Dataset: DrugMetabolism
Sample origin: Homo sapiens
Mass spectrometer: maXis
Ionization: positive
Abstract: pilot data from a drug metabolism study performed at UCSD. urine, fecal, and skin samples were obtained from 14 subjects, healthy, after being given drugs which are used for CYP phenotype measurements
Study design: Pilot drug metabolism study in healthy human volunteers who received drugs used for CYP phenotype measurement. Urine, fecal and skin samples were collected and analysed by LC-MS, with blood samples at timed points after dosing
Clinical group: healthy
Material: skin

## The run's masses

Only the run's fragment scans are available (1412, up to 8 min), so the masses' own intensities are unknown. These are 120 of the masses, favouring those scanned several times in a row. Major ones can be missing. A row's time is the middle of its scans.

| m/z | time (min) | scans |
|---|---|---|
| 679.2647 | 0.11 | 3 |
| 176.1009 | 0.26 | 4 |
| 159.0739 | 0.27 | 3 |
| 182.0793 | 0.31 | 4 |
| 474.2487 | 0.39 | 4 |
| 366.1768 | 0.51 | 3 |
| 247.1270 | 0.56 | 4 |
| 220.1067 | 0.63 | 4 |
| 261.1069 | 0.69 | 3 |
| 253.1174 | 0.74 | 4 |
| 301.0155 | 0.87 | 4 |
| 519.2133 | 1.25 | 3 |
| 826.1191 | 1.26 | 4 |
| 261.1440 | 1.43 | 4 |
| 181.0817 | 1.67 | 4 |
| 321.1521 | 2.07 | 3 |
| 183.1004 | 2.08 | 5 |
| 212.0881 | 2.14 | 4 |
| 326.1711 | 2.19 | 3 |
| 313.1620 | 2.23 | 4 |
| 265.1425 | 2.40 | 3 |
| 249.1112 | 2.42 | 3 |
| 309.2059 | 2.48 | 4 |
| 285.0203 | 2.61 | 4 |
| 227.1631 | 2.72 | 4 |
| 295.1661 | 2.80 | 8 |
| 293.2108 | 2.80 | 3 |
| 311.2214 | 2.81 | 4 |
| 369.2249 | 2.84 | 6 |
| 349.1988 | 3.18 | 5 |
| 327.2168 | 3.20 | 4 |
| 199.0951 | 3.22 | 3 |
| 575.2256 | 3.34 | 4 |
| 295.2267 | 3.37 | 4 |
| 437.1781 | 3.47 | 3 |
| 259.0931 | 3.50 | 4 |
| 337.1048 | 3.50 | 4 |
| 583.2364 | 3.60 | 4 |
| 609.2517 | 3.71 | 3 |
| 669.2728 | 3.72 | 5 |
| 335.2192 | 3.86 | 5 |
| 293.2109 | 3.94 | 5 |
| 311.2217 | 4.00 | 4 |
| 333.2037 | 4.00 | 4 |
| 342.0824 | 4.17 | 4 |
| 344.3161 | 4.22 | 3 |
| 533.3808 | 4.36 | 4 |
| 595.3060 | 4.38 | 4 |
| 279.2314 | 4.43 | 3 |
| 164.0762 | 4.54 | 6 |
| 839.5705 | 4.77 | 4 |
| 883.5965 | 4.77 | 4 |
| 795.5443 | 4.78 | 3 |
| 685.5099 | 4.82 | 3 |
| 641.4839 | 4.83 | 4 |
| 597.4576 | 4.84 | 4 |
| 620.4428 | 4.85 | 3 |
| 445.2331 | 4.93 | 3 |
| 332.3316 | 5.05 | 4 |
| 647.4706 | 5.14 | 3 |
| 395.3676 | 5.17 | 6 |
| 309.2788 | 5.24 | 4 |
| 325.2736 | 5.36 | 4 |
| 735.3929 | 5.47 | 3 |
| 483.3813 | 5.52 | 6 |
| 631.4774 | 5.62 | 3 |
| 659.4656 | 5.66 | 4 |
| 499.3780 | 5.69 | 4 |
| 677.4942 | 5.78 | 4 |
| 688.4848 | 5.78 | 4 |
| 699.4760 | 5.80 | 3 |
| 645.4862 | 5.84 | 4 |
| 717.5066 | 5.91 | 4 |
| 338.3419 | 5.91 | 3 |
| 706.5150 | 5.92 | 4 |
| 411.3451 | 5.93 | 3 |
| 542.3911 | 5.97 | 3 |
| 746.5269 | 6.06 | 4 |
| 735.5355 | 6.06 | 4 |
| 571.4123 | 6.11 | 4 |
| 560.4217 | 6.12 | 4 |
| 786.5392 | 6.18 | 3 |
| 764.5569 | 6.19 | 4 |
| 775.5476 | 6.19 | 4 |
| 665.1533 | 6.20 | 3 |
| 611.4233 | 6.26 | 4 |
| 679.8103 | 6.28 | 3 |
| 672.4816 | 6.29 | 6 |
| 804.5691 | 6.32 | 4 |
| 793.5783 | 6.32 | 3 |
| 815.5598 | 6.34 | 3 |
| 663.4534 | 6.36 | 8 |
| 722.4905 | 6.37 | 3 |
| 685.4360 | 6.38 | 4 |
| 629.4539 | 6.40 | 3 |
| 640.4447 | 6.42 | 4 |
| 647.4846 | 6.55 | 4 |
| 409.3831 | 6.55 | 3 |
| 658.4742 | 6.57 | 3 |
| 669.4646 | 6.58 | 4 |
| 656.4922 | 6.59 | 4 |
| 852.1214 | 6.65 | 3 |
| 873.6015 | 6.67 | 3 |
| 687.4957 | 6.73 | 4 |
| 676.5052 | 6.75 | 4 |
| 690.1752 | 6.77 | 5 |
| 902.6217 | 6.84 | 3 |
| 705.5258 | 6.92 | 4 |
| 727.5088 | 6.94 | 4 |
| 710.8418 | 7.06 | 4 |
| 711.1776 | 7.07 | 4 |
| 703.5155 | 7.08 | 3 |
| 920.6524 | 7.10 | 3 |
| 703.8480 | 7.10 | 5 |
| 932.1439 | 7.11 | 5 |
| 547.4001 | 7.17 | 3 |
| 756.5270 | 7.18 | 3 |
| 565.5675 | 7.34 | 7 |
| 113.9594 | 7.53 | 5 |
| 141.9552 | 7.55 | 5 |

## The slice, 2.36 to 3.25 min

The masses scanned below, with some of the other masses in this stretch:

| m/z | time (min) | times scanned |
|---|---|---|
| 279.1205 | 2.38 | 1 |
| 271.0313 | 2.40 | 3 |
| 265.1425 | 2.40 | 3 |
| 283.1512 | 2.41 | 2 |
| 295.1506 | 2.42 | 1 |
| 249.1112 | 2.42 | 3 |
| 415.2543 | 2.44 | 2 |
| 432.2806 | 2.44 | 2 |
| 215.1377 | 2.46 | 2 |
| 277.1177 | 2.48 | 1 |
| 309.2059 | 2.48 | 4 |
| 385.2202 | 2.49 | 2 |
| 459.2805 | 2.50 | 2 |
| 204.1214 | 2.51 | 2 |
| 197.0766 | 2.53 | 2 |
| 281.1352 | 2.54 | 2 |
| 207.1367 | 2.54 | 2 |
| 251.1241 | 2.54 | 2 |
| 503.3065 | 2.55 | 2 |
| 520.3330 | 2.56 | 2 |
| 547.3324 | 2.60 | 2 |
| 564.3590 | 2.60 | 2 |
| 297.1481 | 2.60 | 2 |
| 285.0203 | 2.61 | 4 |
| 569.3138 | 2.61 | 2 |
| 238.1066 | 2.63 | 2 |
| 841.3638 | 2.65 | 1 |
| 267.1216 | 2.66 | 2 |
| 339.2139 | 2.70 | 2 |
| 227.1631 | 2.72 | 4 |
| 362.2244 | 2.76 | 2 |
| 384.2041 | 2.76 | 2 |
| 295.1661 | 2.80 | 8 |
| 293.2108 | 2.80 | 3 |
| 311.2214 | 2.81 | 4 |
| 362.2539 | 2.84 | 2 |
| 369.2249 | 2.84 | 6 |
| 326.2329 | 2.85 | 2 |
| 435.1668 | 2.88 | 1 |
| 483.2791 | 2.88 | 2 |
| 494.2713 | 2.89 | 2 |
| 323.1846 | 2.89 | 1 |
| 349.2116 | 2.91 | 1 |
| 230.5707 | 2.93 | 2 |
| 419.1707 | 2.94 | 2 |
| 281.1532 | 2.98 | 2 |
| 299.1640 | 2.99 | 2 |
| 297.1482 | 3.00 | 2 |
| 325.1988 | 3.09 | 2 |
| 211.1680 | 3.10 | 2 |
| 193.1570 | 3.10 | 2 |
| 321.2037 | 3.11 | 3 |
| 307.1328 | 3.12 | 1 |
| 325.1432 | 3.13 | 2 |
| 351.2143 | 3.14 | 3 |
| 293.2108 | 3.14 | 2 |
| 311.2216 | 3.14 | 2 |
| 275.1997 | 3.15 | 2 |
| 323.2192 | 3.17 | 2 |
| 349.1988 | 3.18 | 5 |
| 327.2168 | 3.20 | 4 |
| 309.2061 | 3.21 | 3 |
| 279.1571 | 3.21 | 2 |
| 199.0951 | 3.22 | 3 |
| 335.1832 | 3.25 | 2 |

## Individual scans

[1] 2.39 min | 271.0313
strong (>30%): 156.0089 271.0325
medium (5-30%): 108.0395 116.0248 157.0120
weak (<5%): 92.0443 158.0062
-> [M+H]+ of sulfamethizole (C9H10N4O2S2); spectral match. Cc1nnc(NS(=O)(=O)c2ccc(N)cc2)s1 Stereochemistry is not determined.

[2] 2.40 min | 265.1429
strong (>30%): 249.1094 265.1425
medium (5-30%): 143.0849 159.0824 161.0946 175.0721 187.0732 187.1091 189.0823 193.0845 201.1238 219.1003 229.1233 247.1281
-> Tentative composition C15H21O4+. Estimated probability 0.82.
Fragment ions: 143.0849 C11H11+ | 161.0946 C11H13O+ | 187.0732 C12H11O2+ | 187.1091 C13H15O+ (C2H6O3 lost) | 193.0845 C11H13O3+ (C4H8O lost) | 219.1003 C13H15O3+ (C2H6O lost) | 229.1233 C15H17O2+ (2 H2O lost) | 249.1094 C14H17O4+ (CH4 lost) | 265.1425 C15H21O4+ precursor

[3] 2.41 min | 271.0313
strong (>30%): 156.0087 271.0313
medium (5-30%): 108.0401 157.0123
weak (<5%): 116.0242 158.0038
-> sulfamethizole, C9H10N4O2S2, [M+H]+, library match (level 2). SMILES Cc1nnc(NS(=O)(=O)c2ccc(N)cc2)s1

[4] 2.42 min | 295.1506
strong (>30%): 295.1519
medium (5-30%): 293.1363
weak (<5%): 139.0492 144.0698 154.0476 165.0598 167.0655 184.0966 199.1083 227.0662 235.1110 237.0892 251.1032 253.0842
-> Tentative composition C14H24NaO5+. The call may need more than this one scan.

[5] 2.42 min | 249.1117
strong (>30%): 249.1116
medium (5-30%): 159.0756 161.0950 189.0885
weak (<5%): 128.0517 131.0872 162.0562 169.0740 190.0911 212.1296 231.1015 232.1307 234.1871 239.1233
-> Tentative composition C14H17O4+.

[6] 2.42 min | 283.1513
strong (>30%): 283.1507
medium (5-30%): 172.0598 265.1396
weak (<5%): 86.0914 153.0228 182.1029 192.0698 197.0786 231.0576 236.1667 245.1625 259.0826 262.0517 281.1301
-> Tentative composition C15H23O5+. A better scan would help confirm this.

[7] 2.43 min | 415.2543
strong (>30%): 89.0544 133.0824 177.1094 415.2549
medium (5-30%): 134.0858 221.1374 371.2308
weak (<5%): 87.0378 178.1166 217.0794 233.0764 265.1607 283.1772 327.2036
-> Ion formula C18H39O10+; adduct and structure open. A better scan would help confirm this. Some main peaks are unassigned, so the spectrum may be mixed.

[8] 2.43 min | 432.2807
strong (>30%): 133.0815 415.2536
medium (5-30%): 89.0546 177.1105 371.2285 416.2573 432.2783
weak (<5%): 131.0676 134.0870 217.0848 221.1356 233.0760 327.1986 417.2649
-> Ion formula C18H42NO10+; adduct and structure open. This ion alone may not settle the call. Estimated probability 0.92.
Fragment ions: 177.1105 C8H17O4+ | 221.1356 C10H21O5+ | 327.1986 C14H31O8+ | 371.2285 C16H35O9+ (C2H7NO lost) | 415.2536 C18H39O10+ (NH3 lost) | 432.2783 C18H42NO10+ precursor

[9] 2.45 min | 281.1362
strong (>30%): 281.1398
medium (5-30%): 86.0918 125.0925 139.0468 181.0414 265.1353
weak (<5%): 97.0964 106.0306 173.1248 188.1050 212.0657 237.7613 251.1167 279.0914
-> Tentative composition C15H21O5+. A better scan would help confirm this.

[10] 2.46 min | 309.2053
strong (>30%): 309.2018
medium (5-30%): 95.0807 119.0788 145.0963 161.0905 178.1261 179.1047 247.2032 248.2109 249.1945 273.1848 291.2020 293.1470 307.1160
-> Ion formula C18H29O4+; adduct and structure open. A better scan would help confirm this.

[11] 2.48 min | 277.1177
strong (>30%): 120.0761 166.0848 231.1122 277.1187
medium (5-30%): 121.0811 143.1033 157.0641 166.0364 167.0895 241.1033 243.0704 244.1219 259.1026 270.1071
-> Likely formula C14H16N2O4 ([M+H]+, ion C14H17N2O4+). Estimated probability 0.83. Likely class: Carboxylic acids and derivatives.
Fragment ions: 157.0641 C11H9O+ | 166.0848 C9H12NO2+ | 231.1122 C13H15N2O2+ (CH2O2 lost) | 277.1187 C14H17N2O4+ precursor

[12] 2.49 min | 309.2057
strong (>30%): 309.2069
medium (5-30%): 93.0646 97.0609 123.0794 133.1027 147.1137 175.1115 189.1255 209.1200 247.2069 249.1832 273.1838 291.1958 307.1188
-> Ion formula C18H29O4+; adduct and structure open. Estimated probability 0.98.
Fragment ions: 123.0794 C8H11O+ | 175.1115 C12H15O+ | 189.1255 C13H17O+ | 247.2069 C17H27O+ (CH2O3 lost) | 249.1832 C16H25O2+ (C2H4O2 lost) | 273.1838 C18H25O2+ (2 H2O lost) | 291.1958 C18H27O3+ (H2O lost) | 309.2069 C18H29O4+ precursor

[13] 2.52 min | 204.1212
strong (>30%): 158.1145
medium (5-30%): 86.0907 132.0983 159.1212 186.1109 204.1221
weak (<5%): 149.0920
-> Tentative composition C9H18NO4+. A better scan would help confirm this.

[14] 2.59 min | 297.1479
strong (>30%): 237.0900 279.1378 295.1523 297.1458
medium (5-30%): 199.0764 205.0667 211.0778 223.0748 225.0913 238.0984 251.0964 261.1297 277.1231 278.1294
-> Ion formula C19H21O3+; adduct and structure open. Estimated probability 0.93.
Fragment ions: 199.0764 C13H11O2+ (C6H10O lost) | 223.0748 C15H11O2+ (C4H10O lost) | 225.0913 C15H13O2+ (C4H8O lost) | 237.0900 C16H13O2+ (C3H8O lost) | 279.1378 C19H19O2+ (H2O lost) | 297.1458 C19H21O3+ precursor

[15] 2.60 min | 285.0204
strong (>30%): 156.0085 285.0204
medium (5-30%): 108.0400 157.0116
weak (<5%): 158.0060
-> C10H9ClN4O2S, seen as [M+H]+; assigned to Sulfachloropyridazine, Nc1ccc(S(=O)(=O)Nc2ccc(Cl)nn2)cc1. Estimated probability 0.91. Likely class: Benzene and substituted derivatives.
Candidates for C10H9ClN4O2S [M+H]+, with the chance of each: Sulfachloropyridazine, Nc1ccc(S(=O)(=O)Nc2ccc(Cl)nn2)cc1 91% | Sulfaclozine, Nc1ccc(S(=O)(=O)Nc2cncc(Cl)n2)cc1 4% | none of these 5%

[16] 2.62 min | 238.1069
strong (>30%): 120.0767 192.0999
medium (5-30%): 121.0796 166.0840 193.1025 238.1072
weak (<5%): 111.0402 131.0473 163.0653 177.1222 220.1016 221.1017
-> Ion formula C12H16NO4+; adduct and structure open. Estimated probability 1.00. Likely class: Carboxylic acids and derivatives.
Fragment ions: 166.0840 C9H12NO2+ (C3H4O2 lost) | 192.0999 C11H14NO2+ (CH2O2 lost) | 238.1072 C12H16NO4+ precursor

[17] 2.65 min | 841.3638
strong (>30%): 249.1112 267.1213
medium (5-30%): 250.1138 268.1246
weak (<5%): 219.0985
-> Ion formula C44H57O16+; adduct and structure open. Estimated probability 0.94.
Fragment ions: 249.1112 C14H17O4+ | 267.1213 C14H19O5+

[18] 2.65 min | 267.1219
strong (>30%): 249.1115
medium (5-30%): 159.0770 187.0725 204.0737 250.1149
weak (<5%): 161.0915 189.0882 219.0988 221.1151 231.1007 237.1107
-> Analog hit: Citrinin | CC1=c2c(C)c(O)c(C(=O)O)c(O)c2=COC1C | [M+H]+ | delta +16.0313 | +CH4. (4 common, 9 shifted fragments) So [M+H]+ of C14H18O5. The formula is firmer than the structure.
Fragment ions: 187.0725 C12H11O2+ | 189.0882 C12H13O2+ (C2H6O3 lost) | 219.0988 C13H15O3+ (CH4O2 lost) | 221.1151 C13H17O3+ (CH2O2 lost) | 231.1007 C14H15O3+ (2 H2O lost) | 249.1115 C14H17O4+ (H2O lost)

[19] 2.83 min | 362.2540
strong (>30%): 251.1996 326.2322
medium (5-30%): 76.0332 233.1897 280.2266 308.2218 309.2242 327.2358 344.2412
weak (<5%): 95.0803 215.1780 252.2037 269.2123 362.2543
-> Likely formula C18H35NO6 ([M+H]+, ion C18H36NO6+). Estimated probability 0.99.
Candidates for C18H35NO6 [M+H]+, with the chance of each: O=C(O)CNC(=O)CCCCCCCC(O)C(O)CCCCCCO (in silico) 17% | none of these 83%
Fragment ions: 215.1780 C16H23+ | 233.1897 C16H25O+ | 251.1996 C16H27O2+ | 280.2266 C17H30NO2+ | 308.2218 C18H30NO3+ (3 H2O lost) | 326.2322 C18H32NO4+ (2 H2O lost) | 344.2412 C18H34NO5+ (H2O lost) | 362.2543 C18H36NO6+ precursor

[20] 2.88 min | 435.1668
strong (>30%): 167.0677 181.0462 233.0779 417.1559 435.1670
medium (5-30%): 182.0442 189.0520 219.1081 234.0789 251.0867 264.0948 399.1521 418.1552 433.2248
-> Tentative composition C22H27O9+. A better scan would help confirm this. Some main peaks are unassigned, so the spectrum may be mixed.

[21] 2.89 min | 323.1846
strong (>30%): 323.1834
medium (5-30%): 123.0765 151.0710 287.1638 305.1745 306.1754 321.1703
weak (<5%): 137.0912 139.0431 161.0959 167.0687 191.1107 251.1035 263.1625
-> Tentative composition C18H27O5+. The call may need more than this one scan.

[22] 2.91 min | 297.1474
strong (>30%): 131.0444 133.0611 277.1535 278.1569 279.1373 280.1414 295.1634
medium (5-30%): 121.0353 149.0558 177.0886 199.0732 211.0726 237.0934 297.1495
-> Likely formula C19H20O3 ([M+H]+, ion C19H21O3+). Some main peaks are unassigned, so the spectrum may be mixed.

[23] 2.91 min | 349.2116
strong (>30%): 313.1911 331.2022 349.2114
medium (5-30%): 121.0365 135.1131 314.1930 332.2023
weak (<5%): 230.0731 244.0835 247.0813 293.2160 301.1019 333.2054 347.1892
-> Likely formula C19H28N2O4 ([M+H]+, ion C19H29N2O4+). Estimated probability 0.73.
Fragment ions: 135.1131 C5H15N2O2+ | 313.1911 C19H25N2O2+ (2 H2O lost) | 331.2022 C19H27N2O3+ (H2O lost) | 349.2114 C19H29N2O4+ precursor

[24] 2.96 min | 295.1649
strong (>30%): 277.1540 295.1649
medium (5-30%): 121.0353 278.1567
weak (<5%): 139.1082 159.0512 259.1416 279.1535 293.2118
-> Formula only (level 4): ion C15H23N2O4+; adduct uncertain.
Fragment ions: 277.1540 C15H21N2O3+ (H2O lost) | 295.1649 C15H23N2O4+ precursor

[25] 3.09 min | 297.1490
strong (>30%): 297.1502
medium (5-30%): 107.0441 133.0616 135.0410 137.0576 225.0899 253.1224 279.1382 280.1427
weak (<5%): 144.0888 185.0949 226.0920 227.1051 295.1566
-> Ion formula C19H21O3+; adduct and structure open. Estimated probability 1.00.
Fragment ions: 137.0576 C8H9O2+ | 185.0949 C13H13O+ | 225.0899 C15H13O2+ (C4H8O lost) | 227.1051 C15H15O2+ (C4H6O lost) | 253.1224 C17H17O2+ (C2H4O lost) | 279.1382 C19H19O2+ (H2O lost) | 297.1502 C19H21O3+ precursor

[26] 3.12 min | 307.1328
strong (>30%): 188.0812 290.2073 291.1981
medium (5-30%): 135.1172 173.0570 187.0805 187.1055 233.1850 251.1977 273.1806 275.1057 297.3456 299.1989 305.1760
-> Losses from the precursor: CH4O to 275.1057. Fragments with one fitting formula: 135.1172 C10H15+. No confident formula. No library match.

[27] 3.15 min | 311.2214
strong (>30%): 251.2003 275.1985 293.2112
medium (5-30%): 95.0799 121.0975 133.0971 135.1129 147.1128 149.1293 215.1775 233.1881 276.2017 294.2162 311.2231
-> Ion formula C18H31O4+; adduct and structure open. Estimated probability 0.99.
Fragment ions: 215.1775 C16H23+ | 233.1881 C16H25O+ (C2H6O3 lost) | 251.2003 C16H27O2+ (C2H4O2 lost) | 275.1985 C18H27O2+ (2 H2O lost) | 293.2112 C18H29O3+ (H2O lost) | 311.2231 C18H31O4+ precursor

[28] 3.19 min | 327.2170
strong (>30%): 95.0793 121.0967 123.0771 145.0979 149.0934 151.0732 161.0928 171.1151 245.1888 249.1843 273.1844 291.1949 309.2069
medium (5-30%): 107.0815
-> Ion formula C18H31O5+; adduct and structure open. Estimated probability 0.93.
Fragment ions: 151.0732 C9H11O2+ | 171.1151 C13H15+ | 245.1888 C17H25O+ | 249.1843 C16H25O2+ (C2H6O3 lost) | 273.1844 C18H25O2+ (3 H2O lost) | 291.1949 C18H27O3+ (2 H2O lost) | 309.2069 C18H29O4+ (H2O lost)

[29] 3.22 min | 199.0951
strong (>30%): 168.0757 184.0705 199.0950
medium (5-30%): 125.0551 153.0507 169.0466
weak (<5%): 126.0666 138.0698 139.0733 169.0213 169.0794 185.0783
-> Ranked ion formulas (unconfirmed): C10H15O4+ 0.43. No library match.

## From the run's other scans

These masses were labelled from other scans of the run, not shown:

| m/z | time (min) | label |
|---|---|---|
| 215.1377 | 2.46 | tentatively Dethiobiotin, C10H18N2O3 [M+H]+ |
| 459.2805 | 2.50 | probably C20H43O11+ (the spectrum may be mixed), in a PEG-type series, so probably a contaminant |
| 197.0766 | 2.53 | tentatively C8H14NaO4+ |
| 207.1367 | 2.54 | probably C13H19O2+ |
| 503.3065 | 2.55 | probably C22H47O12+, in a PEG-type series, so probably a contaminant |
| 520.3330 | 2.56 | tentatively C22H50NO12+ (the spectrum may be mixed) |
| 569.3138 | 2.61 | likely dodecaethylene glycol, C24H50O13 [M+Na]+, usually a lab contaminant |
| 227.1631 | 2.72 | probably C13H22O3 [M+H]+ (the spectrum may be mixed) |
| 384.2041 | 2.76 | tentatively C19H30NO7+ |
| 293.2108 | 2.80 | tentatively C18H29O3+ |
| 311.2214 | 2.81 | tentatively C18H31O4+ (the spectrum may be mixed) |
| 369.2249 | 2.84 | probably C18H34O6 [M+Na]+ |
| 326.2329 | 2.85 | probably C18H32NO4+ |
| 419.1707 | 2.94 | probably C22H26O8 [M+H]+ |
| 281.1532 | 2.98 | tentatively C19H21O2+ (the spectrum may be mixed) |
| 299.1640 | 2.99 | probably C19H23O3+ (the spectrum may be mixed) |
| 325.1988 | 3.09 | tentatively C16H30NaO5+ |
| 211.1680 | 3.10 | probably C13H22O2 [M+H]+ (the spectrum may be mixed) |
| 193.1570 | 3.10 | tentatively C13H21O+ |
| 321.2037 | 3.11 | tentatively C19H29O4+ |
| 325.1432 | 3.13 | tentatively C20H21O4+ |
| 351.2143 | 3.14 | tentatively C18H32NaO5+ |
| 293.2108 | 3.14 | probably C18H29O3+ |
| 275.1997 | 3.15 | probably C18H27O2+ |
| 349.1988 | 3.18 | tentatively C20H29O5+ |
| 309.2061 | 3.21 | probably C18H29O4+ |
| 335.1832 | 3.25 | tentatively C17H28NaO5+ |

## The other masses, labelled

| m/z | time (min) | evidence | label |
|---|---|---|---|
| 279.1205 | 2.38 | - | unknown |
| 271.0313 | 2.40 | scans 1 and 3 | putatively sulfamethizole, C9H10N4O2S2 [M+H]+, often an added standard |
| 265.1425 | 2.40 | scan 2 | tentatively C15H21O4+ |
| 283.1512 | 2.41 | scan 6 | tentatively C15H23O5+ |
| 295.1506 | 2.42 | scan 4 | tentatively C14H24NaO5+ |
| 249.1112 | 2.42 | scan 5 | tentatively C14H17O4+ |
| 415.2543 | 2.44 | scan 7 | probably C18H39O10+ (the spectrum may be mixed), in a PEG-type series, so probably a contaminant |
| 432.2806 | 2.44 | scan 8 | probably C18H42NO10+ |
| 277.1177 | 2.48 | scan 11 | probably C14H16N2O4 [M+H]+ |
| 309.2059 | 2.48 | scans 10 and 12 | probably C18H29O4+ |
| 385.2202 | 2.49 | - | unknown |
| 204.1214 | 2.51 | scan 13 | tentatively C9H18NO4+ |
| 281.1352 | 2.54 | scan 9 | tentatively C15H21O5+ |
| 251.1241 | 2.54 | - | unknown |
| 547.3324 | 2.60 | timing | probably [M+H]+ of the molecule that gives 569.3138 (likely dodecaethylene glycol), usually a lab contaminant |
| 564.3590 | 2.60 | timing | probably [M+NH4]+ of the molecule that gives 569.3138 (likely dodecaethylene glycol), usually a lab contaminant |
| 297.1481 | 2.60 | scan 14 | C19H21O3+ |
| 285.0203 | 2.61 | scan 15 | Sulfachloropyridazine, C10H9ClN4O2S [M+H]+, often an added standard |
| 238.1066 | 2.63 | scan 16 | C12H16NO4+ |
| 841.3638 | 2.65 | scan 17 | C44H57O16+ |
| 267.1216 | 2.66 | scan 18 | probably C14H18O5 [M+H]+ |
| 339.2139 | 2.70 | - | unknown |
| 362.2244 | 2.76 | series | probably an ethoxylated polymer, one of a series 44.026 Da apart in neutral mass |
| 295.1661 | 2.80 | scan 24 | C15H23N2O4+ |
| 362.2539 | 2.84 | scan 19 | probably C18H35NO6 [M+H]+ |
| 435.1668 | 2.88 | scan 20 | tentatively C22H27O9+ (the spectrum may be mixed) |
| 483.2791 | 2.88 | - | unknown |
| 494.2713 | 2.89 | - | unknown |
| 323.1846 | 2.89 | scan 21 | tentatively C18H27O5+ |
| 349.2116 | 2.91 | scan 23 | probably C19H28N2O4 [M+H]+ |
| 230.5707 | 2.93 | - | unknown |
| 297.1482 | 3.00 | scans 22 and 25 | probably C19H20O3 [M+H]+ (the spectrum may be mixed) |
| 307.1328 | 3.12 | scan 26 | unknown |
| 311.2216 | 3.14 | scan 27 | C18H31O4+ |
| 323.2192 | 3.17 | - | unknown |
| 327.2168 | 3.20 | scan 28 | C18H31O5+ |
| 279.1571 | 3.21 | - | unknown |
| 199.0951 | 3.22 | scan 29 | unknown |

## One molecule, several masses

- At 2.61 min, 3 masses probably come from one molecule, likely dodecaethylene glycol (C24H50O13), usually a lab contaminant: 569.3138 [M+Na]+, 547.3324 [M+H]+ and 564.3590 [M+NH4]+.